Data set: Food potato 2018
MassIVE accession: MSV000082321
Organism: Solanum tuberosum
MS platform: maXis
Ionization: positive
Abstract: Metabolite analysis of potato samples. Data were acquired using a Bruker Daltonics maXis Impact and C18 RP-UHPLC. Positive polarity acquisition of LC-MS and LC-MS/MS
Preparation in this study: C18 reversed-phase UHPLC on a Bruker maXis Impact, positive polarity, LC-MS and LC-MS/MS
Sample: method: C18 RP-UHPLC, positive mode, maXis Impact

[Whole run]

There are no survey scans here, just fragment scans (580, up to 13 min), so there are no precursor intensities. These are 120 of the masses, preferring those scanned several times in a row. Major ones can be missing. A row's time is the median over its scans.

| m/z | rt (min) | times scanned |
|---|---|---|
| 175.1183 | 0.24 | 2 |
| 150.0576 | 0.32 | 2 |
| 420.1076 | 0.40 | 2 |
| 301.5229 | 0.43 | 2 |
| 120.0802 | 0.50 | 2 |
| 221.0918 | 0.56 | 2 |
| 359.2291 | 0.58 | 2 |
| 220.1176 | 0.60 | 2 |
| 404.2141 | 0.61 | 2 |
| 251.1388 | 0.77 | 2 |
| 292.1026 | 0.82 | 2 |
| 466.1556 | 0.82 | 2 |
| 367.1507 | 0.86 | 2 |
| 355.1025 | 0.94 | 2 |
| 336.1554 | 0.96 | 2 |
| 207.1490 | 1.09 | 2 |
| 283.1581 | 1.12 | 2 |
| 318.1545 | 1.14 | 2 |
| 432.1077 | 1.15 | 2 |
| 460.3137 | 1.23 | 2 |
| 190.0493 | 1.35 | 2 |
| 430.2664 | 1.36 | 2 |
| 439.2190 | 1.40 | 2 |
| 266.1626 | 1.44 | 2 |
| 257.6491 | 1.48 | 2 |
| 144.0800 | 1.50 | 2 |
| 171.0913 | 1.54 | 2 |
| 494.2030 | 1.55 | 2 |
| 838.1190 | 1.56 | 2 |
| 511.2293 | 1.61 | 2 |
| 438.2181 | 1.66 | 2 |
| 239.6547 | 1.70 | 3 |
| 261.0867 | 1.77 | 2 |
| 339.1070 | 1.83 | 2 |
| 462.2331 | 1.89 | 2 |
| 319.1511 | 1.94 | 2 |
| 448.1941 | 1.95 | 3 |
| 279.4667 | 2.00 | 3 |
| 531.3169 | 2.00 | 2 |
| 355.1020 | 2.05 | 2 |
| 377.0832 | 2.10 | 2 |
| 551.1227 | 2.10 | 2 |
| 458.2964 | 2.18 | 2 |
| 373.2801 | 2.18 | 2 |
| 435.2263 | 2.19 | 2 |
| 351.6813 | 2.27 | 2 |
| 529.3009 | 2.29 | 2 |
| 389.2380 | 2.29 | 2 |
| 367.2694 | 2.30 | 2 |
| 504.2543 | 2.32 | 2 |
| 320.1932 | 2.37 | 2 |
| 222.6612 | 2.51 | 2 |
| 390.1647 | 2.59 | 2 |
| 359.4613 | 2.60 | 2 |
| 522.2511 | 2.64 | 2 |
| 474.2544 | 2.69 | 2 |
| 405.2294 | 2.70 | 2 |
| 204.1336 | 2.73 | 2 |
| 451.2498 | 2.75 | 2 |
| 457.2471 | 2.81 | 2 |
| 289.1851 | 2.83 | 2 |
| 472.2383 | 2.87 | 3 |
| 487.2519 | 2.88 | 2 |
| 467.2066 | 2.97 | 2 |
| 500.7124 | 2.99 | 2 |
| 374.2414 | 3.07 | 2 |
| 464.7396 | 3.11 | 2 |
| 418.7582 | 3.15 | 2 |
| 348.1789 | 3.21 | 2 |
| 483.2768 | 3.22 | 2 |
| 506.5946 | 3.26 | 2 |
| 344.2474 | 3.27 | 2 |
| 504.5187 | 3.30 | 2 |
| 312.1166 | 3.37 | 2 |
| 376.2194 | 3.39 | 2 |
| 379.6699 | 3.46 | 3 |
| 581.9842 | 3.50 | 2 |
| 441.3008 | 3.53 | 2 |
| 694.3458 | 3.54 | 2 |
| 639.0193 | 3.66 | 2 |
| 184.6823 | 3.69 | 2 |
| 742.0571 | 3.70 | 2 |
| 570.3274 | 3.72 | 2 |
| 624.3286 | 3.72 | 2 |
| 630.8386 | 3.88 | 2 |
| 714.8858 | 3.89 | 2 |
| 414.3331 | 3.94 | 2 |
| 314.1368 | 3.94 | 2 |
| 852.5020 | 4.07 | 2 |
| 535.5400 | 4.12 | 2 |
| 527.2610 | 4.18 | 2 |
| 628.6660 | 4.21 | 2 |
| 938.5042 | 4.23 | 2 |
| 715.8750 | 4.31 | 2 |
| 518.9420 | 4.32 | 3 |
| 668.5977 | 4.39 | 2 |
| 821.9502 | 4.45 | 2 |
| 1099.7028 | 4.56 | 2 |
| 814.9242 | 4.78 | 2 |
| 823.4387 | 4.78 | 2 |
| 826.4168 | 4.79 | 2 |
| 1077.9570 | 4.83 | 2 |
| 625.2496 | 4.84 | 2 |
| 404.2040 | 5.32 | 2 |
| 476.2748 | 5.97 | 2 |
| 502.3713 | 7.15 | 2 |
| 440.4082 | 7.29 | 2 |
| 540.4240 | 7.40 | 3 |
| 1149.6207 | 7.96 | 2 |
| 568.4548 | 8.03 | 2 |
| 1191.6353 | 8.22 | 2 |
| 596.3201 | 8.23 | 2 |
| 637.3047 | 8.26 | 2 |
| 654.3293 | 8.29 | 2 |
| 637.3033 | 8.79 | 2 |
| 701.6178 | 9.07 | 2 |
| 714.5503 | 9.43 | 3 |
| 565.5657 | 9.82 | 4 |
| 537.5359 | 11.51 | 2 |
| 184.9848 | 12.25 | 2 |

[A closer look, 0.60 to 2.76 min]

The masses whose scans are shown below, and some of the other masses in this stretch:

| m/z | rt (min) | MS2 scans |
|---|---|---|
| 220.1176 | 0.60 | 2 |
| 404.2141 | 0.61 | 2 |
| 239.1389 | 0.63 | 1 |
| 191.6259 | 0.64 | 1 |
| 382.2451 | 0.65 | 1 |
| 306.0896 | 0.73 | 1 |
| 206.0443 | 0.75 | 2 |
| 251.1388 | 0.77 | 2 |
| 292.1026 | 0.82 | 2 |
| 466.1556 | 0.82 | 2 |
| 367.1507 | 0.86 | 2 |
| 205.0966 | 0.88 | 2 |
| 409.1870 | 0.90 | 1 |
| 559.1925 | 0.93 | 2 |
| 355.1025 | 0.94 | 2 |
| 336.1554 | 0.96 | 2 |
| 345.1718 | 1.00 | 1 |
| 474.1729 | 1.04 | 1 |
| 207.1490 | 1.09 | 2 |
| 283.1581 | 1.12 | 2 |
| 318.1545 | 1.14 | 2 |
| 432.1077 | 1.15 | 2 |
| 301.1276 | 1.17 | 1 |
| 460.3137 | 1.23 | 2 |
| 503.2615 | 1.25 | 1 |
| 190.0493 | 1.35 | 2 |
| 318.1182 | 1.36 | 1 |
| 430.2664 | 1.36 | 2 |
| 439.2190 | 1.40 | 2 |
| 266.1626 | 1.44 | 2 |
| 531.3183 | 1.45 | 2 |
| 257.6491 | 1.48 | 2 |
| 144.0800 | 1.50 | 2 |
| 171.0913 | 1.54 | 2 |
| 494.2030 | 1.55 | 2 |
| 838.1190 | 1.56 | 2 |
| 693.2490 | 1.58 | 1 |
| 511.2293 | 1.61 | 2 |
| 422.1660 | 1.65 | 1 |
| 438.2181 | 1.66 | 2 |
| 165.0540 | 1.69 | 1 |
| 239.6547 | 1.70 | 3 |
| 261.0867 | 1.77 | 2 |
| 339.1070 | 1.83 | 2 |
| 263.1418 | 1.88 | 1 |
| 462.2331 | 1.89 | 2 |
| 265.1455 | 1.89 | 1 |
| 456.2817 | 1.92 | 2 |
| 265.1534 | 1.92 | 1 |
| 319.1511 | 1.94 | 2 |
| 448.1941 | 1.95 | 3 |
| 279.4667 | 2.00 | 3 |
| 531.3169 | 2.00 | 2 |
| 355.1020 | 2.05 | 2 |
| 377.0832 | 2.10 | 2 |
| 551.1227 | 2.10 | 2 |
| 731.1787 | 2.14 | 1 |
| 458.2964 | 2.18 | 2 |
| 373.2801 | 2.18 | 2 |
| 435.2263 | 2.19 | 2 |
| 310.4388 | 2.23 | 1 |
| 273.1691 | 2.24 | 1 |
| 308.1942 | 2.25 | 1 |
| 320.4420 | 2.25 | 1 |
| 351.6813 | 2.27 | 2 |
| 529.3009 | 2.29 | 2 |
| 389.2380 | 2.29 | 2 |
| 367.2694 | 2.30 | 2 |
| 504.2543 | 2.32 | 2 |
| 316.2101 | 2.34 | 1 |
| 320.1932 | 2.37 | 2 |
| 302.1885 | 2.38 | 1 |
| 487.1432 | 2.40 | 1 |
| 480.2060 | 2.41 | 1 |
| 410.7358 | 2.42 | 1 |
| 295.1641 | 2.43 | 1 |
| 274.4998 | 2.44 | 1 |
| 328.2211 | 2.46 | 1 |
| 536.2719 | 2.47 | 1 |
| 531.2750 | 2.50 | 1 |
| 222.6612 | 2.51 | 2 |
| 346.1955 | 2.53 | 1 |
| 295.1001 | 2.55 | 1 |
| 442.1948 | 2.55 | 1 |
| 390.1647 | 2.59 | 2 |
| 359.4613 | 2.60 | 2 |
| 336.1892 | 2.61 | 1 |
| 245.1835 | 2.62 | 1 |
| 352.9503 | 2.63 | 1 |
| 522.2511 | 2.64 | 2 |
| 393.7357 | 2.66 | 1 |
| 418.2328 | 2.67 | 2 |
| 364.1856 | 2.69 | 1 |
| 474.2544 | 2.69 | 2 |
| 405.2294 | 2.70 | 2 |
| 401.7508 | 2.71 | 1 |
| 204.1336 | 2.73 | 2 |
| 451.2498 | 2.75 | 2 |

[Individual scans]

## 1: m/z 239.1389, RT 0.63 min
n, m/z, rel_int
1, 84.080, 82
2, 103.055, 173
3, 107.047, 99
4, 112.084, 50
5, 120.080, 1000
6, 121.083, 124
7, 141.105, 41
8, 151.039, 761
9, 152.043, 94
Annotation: Best ion formula, uncertain: C12H19N2O3+. Another ion of the same compound would help confirm this.

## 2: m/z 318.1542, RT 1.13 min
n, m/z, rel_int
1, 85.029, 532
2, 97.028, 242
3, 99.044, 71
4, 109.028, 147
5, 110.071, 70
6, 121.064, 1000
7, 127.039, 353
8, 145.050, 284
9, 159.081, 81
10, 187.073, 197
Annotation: Assigned product ions: 127.039 C6H7O3+, 121.064 C8H9O+, 85.029 C4H5O2+. Neutral formula C14H20O7 ([M+NH4]+); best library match Salidroside, SMILES OCC1OC(OCCc2ccc(O)cc2)C(O)C(O)C1O. Alternative with the same formula: 2-[4-(2-hydroxyethyl)phenoxy]-6-(hydroxymethyl)oxane-3,4,5-triol (OCCc1ccc(OC2OC(CO)C(O)C(O)C2O)cc1). Class: Organic oxygen compounds > Organooxygen compounds.

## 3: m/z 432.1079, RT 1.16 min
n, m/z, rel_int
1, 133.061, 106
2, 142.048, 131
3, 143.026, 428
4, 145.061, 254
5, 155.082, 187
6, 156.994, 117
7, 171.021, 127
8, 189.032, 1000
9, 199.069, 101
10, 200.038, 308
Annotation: Assigned ions: 155.082 C7H11N2O2+, 145.061 C5H9N2O3+, 143.026 C5H7N2OS+. Likely formula C16H21N3O9S ([M+H]+, ion C16H22N3O9S+). Likely class: Carboxylic acids and derivatives.

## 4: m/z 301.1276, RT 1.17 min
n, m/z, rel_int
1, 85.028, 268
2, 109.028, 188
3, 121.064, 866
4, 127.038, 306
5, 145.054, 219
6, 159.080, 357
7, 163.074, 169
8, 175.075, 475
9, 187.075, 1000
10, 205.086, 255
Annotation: Comes out with scan 2, and the two masses fit one molecule, C14H20O7, as [M+NH4]+ there and [M+H]+ here. Neutral losses: C6H12O6 to 121.064. Assigned ions: 187.075 C12H11O2+, 175.075 C11H11O2+, 159.080 C11H11O+, 127.038 C6H7O3+, 121.064 C8H9O+, 85.028 C4H5O2+. Likely Salidroside, OCC1OC(OCCc2ccc(O)cc2)C(O)C(O)C1O or a close isomer (C14H20O7, [M+H]+).
Structure candidates for C14H20O7 [M+H]+, most likely first: Salidroside, OCC1OC(OCCc2ccc(O)cc2)C(O)C(O)C1O, p=0.32; OCC1OC(OCCc2cccc(O)c2)C(O)C(O)C1O, p=0.05; OCC1OCC(O)(OCCc2ccc(O)cc2)C(O)C1O, p=0.04; OCC1OC(O)C(OCCc2ccc(O)cc2)C(O)C1O, p=0.03; none of these, p=0.56

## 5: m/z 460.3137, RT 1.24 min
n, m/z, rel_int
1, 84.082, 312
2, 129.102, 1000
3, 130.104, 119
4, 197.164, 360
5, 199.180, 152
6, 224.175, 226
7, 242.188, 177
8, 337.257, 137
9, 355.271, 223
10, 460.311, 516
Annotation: Assigned product ions: 355.271 C18H35N4O3+, 224.175 C12H22N3O+, 197.164 C11H21N2O+. Likely formula C21H41N5O6 ([M+H]+, ion C21H42N5O6+). Likely class: Polypeptides.

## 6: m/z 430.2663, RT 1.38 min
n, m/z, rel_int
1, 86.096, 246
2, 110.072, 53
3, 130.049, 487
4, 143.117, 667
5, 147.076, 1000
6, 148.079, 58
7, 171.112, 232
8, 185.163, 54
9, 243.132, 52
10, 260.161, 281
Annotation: Fragment formulas: 243.132 C11H19N2O4+, 171.112 C8H15N2O2+, 147.076 C5H11N2O3+, 143.117 C7H15N2O+, 130.049 C5H8NO3+, 86.096 C5H12N+. Likely formula C19H35N5O6 ([M+H]+, ion C19H36N5O6+). Likely class: Polypeptides.
Structure candidates for C19H35N5O6 [M+H]+, most likely first: CC(C)CC(NC(=O)C(NC(=O)C(C)N)C(C)C)C(=O)NC(CCC(N)=O)C(=O)O (in silico), p=0.09; CCC(C)C(NC(=O)C(NC(=O)C(C)N)C(C)C)C(=O)NC(CCC(N)=O)C(=O)O (in silico), p=0.03; none of these, p=0.88

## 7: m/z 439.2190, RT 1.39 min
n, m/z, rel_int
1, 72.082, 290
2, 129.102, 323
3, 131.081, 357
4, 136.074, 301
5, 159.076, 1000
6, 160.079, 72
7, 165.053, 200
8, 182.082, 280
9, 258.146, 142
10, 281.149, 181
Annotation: Fragments: 159.076 C6H11N2O3+, 131.081 C5H11N2O2+. Likely formula C20H30N4O7 ([M+H]+, ion C20H31N4O7+). Likely class: Polypeptides.
Structure candidates for C20H30N4O7 [M+H]+, most likely first: CC(C)C(NC(=O)CNC(=O)C(N)C(C)O)C(=O)NC(Cc1ccc(O)cc1)C(=O)O (in silico), p=0.18; none of these, p=0.82

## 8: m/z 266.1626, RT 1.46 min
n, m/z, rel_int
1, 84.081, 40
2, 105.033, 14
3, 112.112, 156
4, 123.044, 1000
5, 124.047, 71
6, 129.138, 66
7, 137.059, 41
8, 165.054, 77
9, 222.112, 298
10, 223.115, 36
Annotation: Small ions: 129.138 C7H17N2+, 112.112 C7H14N+.

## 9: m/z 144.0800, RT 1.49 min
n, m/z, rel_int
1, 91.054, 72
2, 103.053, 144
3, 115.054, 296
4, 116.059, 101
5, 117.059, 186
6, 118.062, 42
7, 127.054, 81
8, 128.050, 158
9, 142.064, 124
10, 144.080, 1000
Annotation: Ion formula C10H10N+; adduct and structure open. Likely class: Indoles and derivatives.

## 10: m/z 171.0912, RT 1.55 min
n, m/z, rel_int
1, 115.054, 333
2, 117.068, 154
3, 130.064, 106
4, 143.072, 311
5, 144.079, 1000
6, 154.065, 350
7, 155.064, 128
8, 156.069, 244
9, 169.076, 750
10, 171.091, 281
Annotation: Assigned ions: 154.065 C11H8N+, 144.079 C10H10N+, 115.054 C9H7+. Likely formula C11H10N2 ([M+H]+, ion C11H11N2+).
Structure candidates for C11H10N2 [M+H]+, most likely first: 2,5-dihydro-1H-pyrido[4,3-b]indole, C1=Cc2[nH]c3ccccc3c2CN1, p=0.06; 3,9-dihydro-2H-pyrido[3,4-b]indole, C1=c2[nH]c3ccccc3c2=CCN1, p=0.05; none of these, p=0.89

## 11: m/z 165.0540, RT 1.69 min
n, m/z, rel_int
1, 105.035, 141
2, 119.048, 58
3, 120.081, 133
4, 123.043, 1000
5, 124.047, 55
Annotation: Neutral losses: C2H2O to 123.043. Formula candidates: C9H9O3+, score 0.87. Assuming C9H9O3+: peaks explained: 123.043 C7H7O2+, 119.048 C8H7O+.

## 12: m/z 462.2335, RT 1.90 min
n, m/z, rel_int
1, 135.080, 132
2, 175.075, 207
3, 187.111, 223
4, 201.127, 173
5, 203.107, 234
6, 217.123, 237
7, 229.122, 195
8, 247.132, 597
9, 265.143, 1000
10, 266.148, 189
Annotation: Fragment formulas: 265.143 C15H21O4+, 247.132 C15H19O3+. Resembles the [M+H]+ spectrum of a known compound (CC(C=CC1(O)C2(C)COC1(C)CC(OC1OC(CO)C(O)C(O)C1O)C2)=CC(=O)O, m/z 445.2068); the precursor differs by +H3N. Ion formula C21H36NO10+. Treat the relationship as a lead only.

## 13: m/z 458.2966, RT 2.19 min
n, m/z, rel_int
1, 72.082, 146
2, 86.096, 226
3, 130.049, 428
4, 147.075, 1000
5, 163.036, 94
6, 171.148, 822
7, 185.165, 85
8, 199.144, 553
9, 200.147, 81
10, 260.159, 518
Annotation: Assigned ions: 260.159 C11H22N3O4+, 199.144 C10H19N2O2+, 171.148 C9H19N2O+, 147.075 C5H11N2O3+. [M+H]+ of C21H39N5O6; a weak lead is CCC(C)C(NC(=O)C(NC(=O)C(N)C(C)C)C(C)C)C(=O)NC(CCC(N)=O)C(=O)O or something close to it.

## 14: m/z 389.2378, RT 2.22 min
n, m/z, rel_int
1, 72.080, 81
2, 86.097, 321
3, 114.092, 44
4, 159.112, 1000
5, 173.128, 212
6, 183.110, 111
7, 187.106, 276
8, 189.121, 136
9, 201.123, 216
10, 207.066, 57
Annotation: Fragments: 159.112 C7H15N2O2+, 86.097 C5H12N+. Likely formula C17H32N4O6 ([M+H]+, ion C17H33N4O6+). Likely class: Polypeptides.
Structure candidates for C17H32N4O6 [M+H]+, most likely first: CCC(C)C(NC(=O)C(N)CO)C(=O)NC(C(=O)NC(C)C(=O)O)C(C)C, p=0.10; CC(C)CC(N)C(=O)NC(CO)C(=O)NC(C(=O)NC(C)C(=O)O)C(C)C (in silico), p=0.05; CCC(C)C(N)C(=O)NC(CO)C(=O)NC(C(=O)NC(C)C(=O)O)C(C)C (in silico), p=0.03; none of these, p=0.82

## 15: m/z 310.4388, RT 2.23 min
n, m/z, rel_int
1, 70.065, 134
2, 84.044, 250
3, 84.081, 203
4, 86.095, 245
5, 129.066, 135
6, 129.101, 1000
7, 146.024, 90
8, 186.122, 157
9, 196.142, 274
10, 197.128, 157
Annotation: Small ions: 86.095 C5H12N+, 84.081 C5H10N+, 84.044 C4H6NO+, 70.065 C4H8N+. Commonly read as 86.095 (leucine or isoleucine immonium), 84.081 (lysine or pipecolate immonium), 84.044 (glutamate or glutamine fragment), though other structures fit.

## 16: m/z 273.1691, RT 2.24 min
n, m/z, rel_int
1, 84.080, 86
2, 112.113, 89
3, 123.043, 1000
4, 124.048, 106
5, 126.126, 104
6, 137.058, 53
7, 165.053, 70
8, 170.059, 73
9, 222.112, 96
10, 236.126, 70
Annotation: Small ions: 126.126 C8H16N+, 84.080 C5H10N+. Formula candidates: C15H21N4O+, score 0.18.

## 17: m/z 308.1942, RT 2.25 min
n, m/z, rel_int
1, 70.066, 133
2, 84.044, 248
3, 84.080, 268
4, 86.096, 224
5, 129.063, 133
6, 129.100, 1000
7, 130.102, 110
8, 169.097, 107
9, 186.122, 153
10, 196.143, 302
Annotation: Small ions: 86.096 C5H12N+, 84.080 C5H10N+, 84.044 C4H6NO+. Commonly read as 86.096 (leucine or isoleucine immonium), 84.080 (lysine or pipecolate immonium), 84.044 (glutamate or glutamine fragment), though other structures fit. Formula candidates: C16H26N3O3+, score 0.09.

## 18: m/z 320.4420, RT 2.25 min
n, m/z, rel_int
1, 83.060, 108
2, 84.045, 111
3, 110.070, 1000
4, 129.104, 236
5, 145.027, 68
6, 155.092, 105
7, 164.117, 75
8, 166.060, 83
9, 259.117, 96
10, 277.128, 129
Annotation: Small ions: 84.045 C4H6NO+, 83.060 C4H7N2+.

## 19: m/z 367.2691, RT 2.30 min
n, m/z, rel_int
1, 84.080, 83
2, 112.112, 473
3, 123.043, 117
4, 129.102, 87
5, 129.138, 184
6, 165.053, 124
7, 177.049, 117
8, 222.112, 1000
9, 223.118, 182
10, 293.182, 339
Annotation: Peaks explained: 293.182 C16H25N2O3+, 222.112 C12H16NO3+, 165.053 C9H9O3+, 129.138 C7H17N2+, 123.043 C7H7O2+, 112.112 C7H14N+. [M+H]+ of C19H34N4O3; a weak lead is NCCCNCCCCNCCCNC(=O)CCc1ccc(O)c(O)c1 or something close to it. Likely class: Phenols.
Structure candidates for C19H34N4O3 [M+H]+, most likely first: NCCCNCCCCNCCCNC(=O)CCc1ccc(O)c(O)c1, p=0.48; NCCCNCCCCN(CCCN)C(=O)CCc1ccc(O)c(O)c1, p=0.05; none of these, p=0.47

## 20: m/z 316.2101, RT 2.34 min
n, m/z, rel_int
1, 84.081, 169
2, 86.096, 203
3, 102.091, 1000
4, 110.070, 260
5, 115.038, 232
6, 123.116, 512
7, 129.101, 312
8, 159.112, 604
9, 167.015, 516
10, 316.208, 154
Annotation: Likely formula C16H29NO5 ([M+H]+, ion C16H30NO5+). This scan alone may not settle the call.
Structure candidates for C16H29NO5 [M+H]+, most likely first: COC(=O)CCC(=O)OCCN1C(C)(C)CC(O)CC1(C)C, p=0.09; CC1(C)CC(OC(=O)CCCC(=O)O)CC(C)(C)N1CCO (in silico), p=0.03; none of these, p=0.88

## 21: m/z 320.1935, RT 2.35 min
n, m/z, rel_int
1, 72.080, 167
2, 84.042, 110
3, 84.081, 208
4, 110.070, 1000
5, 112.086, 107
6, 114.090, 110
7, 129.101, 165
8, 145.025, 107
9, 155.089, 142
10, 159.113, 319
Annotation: Small ions: 84.081 C5H10N+, 72.080 C4H10N+. Commonly read as 84.081 (lysine or pipecolate immonium), though other structures fit.

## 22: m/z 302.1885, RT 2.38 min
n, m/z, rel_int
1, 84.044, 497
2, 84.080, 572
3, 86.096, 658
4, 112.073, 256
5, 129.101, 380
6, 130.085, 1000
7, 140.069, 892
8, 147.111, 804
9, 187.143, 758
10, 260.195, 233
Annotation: Small ions: 147.111 C6H15N2O2+, 86.096 C5H12N+, 84.080 C5H10N+, 84.044 C4H6NO+. Commonly read as 86.096 (leucine or isoleucine immonium), 84.080 (lysine or pipecolate immonium), 84.044 (glutamate or glutamine fragment), though other structures fit. Formula candidates: C14H28N3O2S+, score 0.13.

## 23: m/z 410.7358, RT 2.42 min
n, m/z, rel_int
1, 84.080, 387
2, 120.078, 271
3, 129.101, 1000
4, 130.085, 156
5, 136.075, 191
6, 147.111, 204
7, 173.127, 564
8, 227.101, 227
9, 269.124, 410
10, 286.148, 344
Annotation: Small ions: 84.080 C5H10N+. Commonly read as 84.080 (lysine or pipecolate immonium), though other structures fit.

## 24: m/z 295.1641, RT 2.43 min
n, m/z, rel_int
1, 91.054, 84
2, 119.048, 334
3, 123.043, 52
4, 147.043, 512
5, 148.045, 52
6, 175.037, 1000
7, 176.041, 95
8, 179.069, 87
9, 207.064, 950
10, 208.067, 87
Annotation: Fragments: 207.064 C11H11O4+, 179.069 C10H11O3+, 147.043 C9H7O2+, 119.048 C8H7O+. Ion formula C15H23N2O4+; adduct and structure open.

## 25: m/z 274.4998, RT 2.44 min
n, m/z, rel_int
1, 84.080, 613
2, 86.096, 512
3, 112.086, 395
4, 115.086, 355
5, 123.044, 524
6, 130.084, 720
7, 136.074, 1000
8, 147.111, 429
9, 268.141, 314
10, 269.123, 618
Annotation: Not annotated.

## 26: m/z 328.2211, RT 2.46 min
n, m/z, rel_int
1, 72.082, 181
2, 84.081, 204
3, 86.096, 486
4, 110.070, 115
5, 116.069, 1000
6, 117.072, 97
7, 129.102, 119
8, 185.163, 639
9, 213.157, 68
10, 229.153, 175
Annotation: Peaks explained: 185.163 C10H21N2O+, 116.069 C5H10NO2+. Likely formula C16H29N3O4 ([M+H]+, ion C16H30N3O4+). Likely class: Carboxylic acids and derivatives.
Structure candidates for C16H29N3O4 [M+H]+, most likely first: Ile-Val-Pro, CCC(C)C(N)C(=O)NC(C(=O)N1CCCC1C(=O)O)C(C)C, p=0.10; Val-Ile-Pro, CCC(C)C(NC(=O)C(N)C(C)C)C(=O)N1CCCC1C(=O)O, p=0.08; Leu-Val-Pro, CC(C)CC(N)C(=O)NC(C(=O)N1CCCC1C(=O)O)C(C)C, p=0.06; Val-Leu-Pro, CC(C)CC(NC(=O)C(N)C(C)C)C(=O)N1CCCC1C(=O)O, p=0.04; none of these, p=0.72

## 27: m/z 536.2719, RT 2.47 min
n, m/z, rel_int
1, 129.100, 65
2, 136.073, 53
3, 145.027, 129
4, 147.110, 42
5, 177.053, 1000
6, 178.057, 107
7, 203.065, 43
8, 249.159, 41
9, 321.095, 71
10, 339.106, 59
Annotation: Best ion formula, uncertain: C28H39N3NaO6+. Another ion of the same compound would help confirm this.

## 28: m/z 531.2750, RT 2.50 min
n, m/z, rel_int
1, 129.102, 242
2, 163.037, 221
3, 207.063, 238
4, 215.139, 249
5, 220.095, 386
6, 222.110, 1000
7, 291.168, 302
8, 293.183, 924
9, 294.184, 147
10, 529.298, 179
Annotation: No annotation.

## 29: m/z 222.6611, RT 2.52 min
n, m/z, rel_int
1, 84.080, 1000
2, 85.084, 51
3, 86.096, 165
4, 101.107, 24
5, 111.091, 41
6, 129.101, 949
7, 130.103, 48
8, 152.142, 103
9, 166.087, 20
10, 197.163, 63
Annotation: No annotation.

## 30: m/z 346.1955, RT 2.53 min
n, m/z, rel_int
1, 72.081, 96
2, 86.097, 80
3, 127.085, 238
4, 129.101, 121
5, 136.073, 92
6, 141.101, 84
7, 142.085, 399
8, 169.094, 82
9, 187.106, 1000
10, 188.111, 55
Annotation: [M+H]+ of C15H27N3O6; a weak lead is Asp-Val-Leu, CC(C)CC(NC(=O)C(NC(=O)C(N)CC(=O)O)C(C)C)C(=O)O or something close to it. Likely class: Polypeptides.
Structure candidates for C15H27N3O6 [M+H]+, most likely first: Asp-Val-Leu, CC(C)CC(NC(=O)C(NC(=O)C(N)CC(=O)O)C(C)C)C(=O)O, p=0.17; Asp-Val-Ile, CCC(C)C(NC(=O)C(NC(=O)C(N)CC(=O)O)C(C)C)C(=O)O, p=0.08; none of these, p=0.75

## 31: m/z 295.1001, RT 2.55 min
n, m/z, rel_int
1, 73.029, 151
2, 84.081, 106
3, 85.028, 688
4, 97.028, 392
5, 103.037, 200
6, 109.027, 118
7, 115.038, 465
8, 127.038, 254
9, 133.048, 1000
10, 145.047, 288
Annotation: Neutral losses: C6H10O5 to 133.048, C6H12O6 to 115.038. Small ions: 115.038 C5H7O3+, 103.037 C4H7O3+, 85.028 C4H5O2+, 84.081 C5H10N+, 73.029 C3H5O2+.

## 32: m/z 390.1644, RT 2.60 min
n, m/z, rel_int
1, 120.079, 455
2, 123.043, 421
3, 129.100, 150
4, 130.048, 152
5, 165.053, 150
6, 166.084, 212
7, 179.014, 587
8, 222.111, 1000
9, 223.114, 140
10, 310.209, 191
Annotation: Neutral losses: SO3 to 310.209.

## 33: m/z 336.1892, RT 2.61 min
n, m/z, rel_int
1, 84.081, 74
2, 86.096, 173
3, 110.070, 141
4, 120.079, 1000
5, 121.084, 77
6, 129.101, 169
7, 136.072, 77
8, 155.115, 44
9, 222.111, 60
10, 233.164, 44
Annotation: Assigned ions: 233.164 C14H21N2O+, 222.111 C12H16NO3+, 110.070 C5H8N3+, 86.096 C5H12N+, 84.081 C5H10N+. Likely formula C17H25N3O4 ([M+H]+, ion C17H26N3O4+).
Structure candidates for C17H25N3O4 [M+H]+, most likely first: Phe-Leu-Gly, CC(C)CC(NC(=O)C(N)Cc1ccccc1)C(=O)NCC(=O)O, p=0.11; Phe-Ile-Gly, CCC(C)C(NC(=O)C(N)Cc1ccccc1)C(=O)NCC(=O)O, p=0.10; none of these, p=0.79

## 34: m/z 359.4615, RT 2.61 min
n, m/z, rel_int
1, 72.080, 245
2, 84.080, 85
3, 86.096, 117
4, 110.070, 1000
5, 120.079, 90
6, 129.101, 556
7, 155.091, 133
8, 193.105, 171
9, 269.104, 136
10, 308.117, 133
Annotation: Small ions: 86.096 C5H12N+, 84.080 C5H10N+, 72.080 C4H10N+.

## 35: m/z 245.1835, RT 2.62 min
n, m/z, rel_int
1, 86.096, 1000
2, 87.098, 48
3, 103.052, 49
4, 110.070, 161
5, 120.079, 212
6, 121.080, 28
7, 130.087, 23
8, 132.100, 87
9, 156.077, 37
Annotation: Fragments: 132.100 C6H14NO2+, 86.096 C5H12N+. Likely H-Ile-Leu-OH, CCC(C)C(N)C(=O)NC(CC(C)C)C(=O)O or a close isomer (C12H24N2O3, [M+H]+). Likely class: Carboxylic acids and derivatives.

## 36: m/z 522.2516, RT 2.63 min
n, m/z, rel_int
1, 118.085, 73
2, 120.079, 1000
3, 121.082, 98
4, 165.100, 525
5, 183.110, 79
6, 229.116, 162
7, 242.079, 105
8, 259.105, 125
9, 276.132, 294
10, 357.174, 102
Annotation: Assigned ions: 357.174 C15H25N4O6+, 276.132 C14H18N3O3+, 259.105 C14H15N2O3+, 242.079 C14H12NO3+, 229.116 C10H17N2O4+, 165.100 C9H13N2O+. Likely formula C24H35N5O8 ([M+H]+, ion C24H36N5O8+).
Structure candidates for C24H35N5O8 [M+H]+, most likely first: CC(C)C(NC(=O)C(CCC(=O)O)NC(=O)C(CCC(N)=O)NC(=O)C(N)Cc1ccccc1)C(=O)O (in silico), p=0.21; none of these, p=0.79

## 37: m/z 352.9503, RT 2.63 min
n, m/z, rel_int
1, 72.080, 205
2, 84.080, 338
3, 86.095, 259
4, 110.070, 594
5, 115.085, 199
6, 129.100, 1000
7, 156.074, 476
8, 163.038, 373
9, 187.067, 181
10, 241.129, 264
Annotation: Small ions: 115.085 C5H11N2O+, 86.095 C5H12N+, 84.080 C5H10N+, 72.080 C4H10N+. Commonly read as 86.095 (leucine or isoleucine immonium), 84.080 (lysine or pipecolate immonium), though other structures fit.

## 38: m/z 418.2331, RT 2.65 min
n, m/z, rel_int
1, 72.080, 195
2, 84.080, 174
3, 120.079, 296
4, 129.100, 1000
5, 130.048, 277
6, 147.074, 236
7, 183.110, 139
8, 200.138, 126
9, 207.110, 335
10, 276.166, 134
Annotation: Small ions: 147.074 C5H11N2O3+, 84.080 C5H10N+, 72.080 C4H10N+. Commonly read as 84.080 (lysine or pipecolate immonium), though other structures fit. Formula candidates: C22H32N3O5+, score 0.16.

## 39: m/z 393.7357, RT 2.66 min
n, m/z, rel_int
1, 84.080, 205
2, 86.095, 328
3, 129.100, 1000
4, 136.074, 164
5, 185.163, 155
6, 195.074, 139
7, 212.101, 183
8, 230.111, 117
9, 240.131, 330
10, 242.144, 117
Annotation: Small ions: 86.095 C5H12N+, 84.080 C5H10N+. Commonly read as 86.095 (leucine or isoleucine immonium), 84.080 (lysine or pipecolate immonium), though other structures fit.

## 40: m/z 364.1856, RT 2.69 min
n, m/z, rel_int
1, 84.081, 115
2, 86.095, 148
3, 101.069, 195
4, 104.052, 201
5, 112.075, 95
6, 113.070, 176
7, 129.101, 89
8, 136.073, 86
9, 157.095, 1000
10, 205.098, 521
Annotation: Small ions: 113.070 C5H9N2O+, 101.069 C4H9N2O+, 86.095 C5H12N+, 84.081 C5H10N+.

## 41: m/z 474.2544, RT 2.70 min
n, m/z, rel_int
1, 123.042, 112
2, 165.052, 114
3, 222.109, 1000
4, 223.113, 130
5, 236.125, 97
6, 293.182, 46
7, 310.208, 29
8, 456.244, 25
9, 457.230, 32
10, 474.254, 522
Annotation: Likely Di-dihydrocaffeoyl spermidine, O=C(CCc1ccc(O)c(O)c1)NCCCCNCCCNC(=O)CCc1ccc(O)c(O)c1 (C25H35N3O6, [M+H]+). Likely class: Phenols.
Structure candidates for C25H35N3O6 [M+H]+, most likely first: Di-dihydrocaffeoyl spermidine, O=C(CCc1ccc(O)c(O)c1)NCCCCNCCCNC(=O)CCc1ccc(O)c(O)c1, p=0.80; NCCCCN(CCCNC(=O)CCc1ccc(O)c(O)c1)C(=O)CCc1ccc(O)c(O)c1, p=0.06; NCCCNCCCCN(C(=O)CCc1ccc(O)c(O)c1)C(=O)CCc1ccc(O)c(O)c1, p=0.03; NCCCN(CCCCNC(=O)CCc1ccc(O)c(O)c1)C(=O)CCc1ccc(O)c(O)c1, p=0.03; none of these, p=0.08

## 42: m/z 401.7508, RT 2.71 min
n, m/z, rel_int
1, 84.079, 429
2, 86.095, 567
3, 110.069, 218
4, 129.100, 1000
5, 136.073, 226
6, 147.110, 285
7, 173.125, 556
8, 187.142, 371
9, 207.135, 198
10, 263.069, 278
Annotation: Small ions: 86.095 C5H12N+, 84.079 C5H10N+. Commonly read as 86.095 (leucine or isoleucine immonium), 84.079 (lysine or pipecolate immonium), though other structures fit.

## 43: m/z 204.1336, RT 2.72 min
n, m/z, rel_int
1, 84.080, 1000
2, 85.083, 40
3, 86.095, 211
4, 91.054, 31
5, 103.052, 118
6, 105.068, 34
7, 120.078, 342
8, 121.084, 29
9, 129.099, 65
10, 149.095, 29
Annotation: Likely formula C8H17N3O3 ([M+H]+, ion C8H18N3O3+). Likely class: Carboxylic acids and derivatives.

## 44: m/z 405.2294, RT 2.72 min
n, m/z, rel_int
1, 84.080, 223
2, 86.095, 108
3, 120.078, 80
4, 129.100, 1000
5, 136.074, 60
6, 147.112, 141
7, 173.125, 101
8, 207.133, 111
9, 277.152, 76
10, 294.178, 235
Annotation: Likely formula C17H32N4O7 ([M+H]+, ion C17H33N4O7+). Likely class: Polypeptides. This scan alone may not settle the call.
Structure candidates for C17H32N4O7 [M+H]+, most likely first: CC(C)CC(NC(=O)C(CO)NC(=O)C(NC(=O)C(N)CO)C(C)C)C(=O)O (in silico), p=0.13; CCC(C)C(NC(=O)C(CO)NC(=O)C(NC(=O)C(N)CO)C(C)C)C(=O)O (in silico), p=0.04; none of these, p=0.83

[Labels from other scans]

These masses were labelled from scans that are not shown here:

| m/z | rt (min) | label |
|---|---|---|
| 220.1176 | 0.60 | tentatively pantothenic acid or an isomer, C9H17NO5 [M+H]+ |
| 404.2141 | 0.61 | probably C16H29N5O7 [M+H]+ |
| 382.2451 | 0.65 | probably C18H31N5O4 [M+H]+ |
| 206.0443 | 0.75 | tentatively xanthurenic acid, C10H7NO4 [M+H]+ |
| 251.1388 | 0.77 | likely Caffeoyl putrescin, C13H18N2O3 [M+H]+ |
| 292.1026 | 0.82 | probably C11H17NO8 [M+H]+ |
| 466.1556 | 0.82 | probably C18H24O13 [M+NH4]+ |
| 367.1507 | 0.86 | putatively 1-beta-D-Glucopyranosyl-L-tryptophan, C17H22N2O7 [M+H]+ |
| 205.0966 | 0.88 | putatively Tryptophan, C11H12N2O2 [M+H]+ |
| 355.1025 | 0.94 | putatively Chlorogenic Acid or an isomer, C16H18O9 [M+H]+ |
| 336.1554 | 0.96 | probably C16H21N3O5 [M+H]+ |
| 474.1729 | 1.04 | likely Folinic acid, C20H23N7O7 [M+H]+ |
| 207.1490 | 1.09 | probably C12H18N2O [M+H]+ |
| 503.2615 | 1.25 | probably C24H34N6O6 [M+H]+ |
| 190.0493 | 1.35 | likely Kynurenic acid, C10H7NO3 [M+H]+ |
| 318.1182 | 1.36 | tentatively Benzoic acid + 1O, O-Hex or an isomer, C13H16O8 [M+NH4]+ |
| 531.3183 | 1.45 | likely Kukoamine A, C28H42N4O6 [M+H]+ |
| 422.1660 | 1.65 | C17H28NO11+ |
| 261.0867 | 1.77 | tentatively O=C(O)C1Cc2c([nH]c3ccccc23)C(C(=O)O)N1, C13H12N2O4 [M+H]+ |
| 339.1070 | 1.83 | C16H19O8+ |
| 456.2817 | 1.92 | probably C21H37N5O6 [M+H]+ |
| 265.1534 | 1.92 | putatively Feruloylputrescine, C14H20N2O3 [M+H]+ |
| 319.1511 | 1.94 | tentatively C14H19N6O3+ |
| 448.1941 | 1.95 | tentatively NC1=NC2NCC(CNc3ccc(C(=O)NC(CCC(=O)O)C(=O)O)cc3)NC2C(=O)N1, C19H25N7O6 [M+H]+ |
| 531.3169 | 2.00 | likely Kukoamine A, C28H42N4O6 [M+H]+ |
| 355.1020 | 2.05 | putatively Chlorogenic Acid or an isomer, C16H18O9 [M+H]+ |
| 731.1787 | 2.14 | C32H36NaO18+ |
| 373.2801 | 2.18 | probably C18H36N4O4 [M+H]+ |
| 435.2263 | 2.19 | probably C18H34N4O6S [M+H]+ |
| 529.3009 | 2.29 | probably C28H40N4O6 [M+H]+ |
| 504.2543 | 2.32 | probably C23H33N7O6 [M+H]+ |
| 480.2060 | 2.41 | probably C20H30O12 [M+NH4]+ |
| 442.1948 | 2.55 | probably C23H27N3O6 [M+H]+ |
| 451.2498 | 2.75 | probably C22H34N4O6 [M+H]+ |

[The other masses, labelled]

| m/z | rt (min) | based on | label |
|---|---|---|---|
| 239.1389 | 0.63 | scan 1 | tentatively C12H19N2O3+ |
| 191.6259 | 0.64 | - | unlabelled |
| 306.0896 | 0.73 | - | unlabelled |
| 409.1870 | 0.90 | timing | probably [2M+H]+ of the molecule that gives 205.0966 (putatively Tryptophan) |
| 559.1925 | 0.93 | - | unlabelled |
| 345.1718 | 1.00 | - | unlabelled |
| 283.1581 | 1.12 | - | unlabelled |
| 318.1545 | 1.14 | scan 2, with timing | probably [M+NH4]+ of the molecule that gives 301.1276 (likely Salidroside or an isomer) |
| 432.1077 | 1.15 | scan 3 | probably C16H21N3O9S [M+H]+ |
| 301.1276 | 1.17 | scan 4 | likely Salidroside or an isomer, C14H20O7 [M+H]+ |
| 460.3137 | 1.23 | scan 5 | probably C21H41N5O6 [M+H]+ |
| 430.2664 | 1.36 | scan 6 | probably C19H35N5O6 [M+H]+ |
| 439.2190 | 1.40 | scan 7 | probably C20H30N4O7 [M+H]+ |
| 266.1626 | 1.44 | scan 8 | unlabelled |
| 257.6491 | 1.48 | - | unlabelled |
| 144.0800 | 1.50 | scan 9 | C10H10N+ |
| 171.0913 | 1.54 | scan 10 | probably C11H10N2 [M+H]+ |
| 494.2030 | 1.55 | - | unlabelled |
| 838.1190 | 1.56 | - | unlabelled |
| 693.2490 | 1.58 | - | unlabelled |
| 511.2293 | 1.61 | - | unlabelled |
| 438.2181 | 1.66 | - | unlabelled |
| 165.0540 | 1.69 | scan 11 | unlabelled |
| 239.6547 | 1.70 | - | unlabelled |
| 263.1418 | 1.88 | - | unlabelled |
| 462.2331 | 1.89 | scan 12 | C21H36NO10+ |
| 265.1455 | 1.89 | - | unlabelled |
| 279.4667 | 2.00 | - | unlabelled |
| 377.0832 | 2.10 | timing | probably [M+Na]+ of the molecule that gives 355.1020 (putatively Chlorogenic Acid or an isomer) |
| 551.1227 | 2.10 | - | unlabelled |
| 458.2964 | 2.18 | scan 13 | tentatively CCC(C)C(NC(=O)C(NC(=O)C(N)C(C)C)C(C)C)C(=O)NC(CCC(N)=O)C(=O)O or an isomer, C21H39N5O6 [M+H]+ |
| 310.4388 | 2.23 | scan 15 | unlabelled |
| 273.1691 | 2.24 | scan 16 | unlabelled |
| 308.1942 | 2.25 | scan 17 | unlabelled |
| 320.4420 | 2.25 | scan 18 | unlabelled |
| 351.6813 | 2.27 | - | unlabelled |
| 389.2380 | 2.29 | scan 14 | probably C17H32N4O6 [M+H]+ |
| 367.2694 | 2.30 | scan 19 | tentatively NCCCNCCCCNCCCNC(=O)CCc1ccc(O)c(O)c1 or an isomer, C19H34N4O3 [M+H]+ |
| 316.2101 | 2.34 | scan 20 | probably C16H29NO5 [M+H]+ |
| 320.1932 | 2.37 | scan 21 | unlabelled |
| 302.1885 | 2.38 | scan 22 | unlabelled |
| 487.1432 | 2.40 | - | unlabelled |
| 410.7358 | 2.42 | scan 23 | unlabelled |
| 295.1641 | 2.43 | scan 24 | C15H23N2O4+ |
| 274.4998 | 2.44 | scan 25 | unlabelled |
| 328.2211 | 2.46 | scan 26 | probably C16H29N3O4 [M+H]+ |
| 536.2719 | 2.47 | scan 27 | tentatively C28H39N3NaO6+ |
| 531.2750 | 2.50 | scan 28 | unlabelled |
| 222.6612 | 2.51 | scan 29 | unlabelled |
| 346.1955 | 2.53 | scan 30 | tentatively Asp-Val-Leu or an isomer, C15H27N3O6 [M+H]+ |
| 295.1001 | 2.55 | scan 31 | unlabelled |
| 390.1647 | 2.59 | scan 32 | unlabelled |
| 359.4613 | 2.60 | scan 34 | unlabelled |
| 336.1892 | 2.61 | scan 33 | probably C17H25N3O4 [M+H]+ |
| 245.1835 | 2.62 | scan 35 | likely H-Ile-Leu-OH or an isomer, C12H24N2O3 [M+H]+ |
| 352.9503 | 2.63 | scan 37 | unlabelled |
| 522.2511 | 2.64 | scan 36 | probably C24H35N5O8 [M+H]+ |
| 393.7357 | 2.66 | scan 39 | unlabelled |
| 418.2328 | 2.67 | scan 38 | unlabelled |
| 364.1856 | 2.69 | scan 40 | unlabelled |
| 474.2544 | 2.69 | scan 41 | likely Di-dihydrocaffeoyl spermidine, C25H35N3O6 [M+H]+ |
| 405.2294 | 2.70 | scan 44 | probably C17H32N4O7 [M+H]+ |
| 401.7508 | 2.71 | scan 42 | unlabelled |
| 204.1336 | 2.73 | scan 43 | probably C8H17N3O3 [M+H]+ |

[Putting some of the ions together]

- At 0.88 min, 2 masses probably come from one molecule, putatively Tryptophan (C11H12N2O2): 205.0966 [M+H]+ and 409.1870 [2M+H]+.
- At 1.17 min, 2 masses probably come from one molecule, likely Salidroside or an isomer (C14H20O7): 301.1276 [M+H]+ and 318.1545 [M+NH4]+.
- At 2.05 min, 2 masses probably come from one molecule, putatively Chlorogenic Acid or an isomer (C16H18O9): 355.1020 [M+H]+ and 377.0832 [M+Na]+.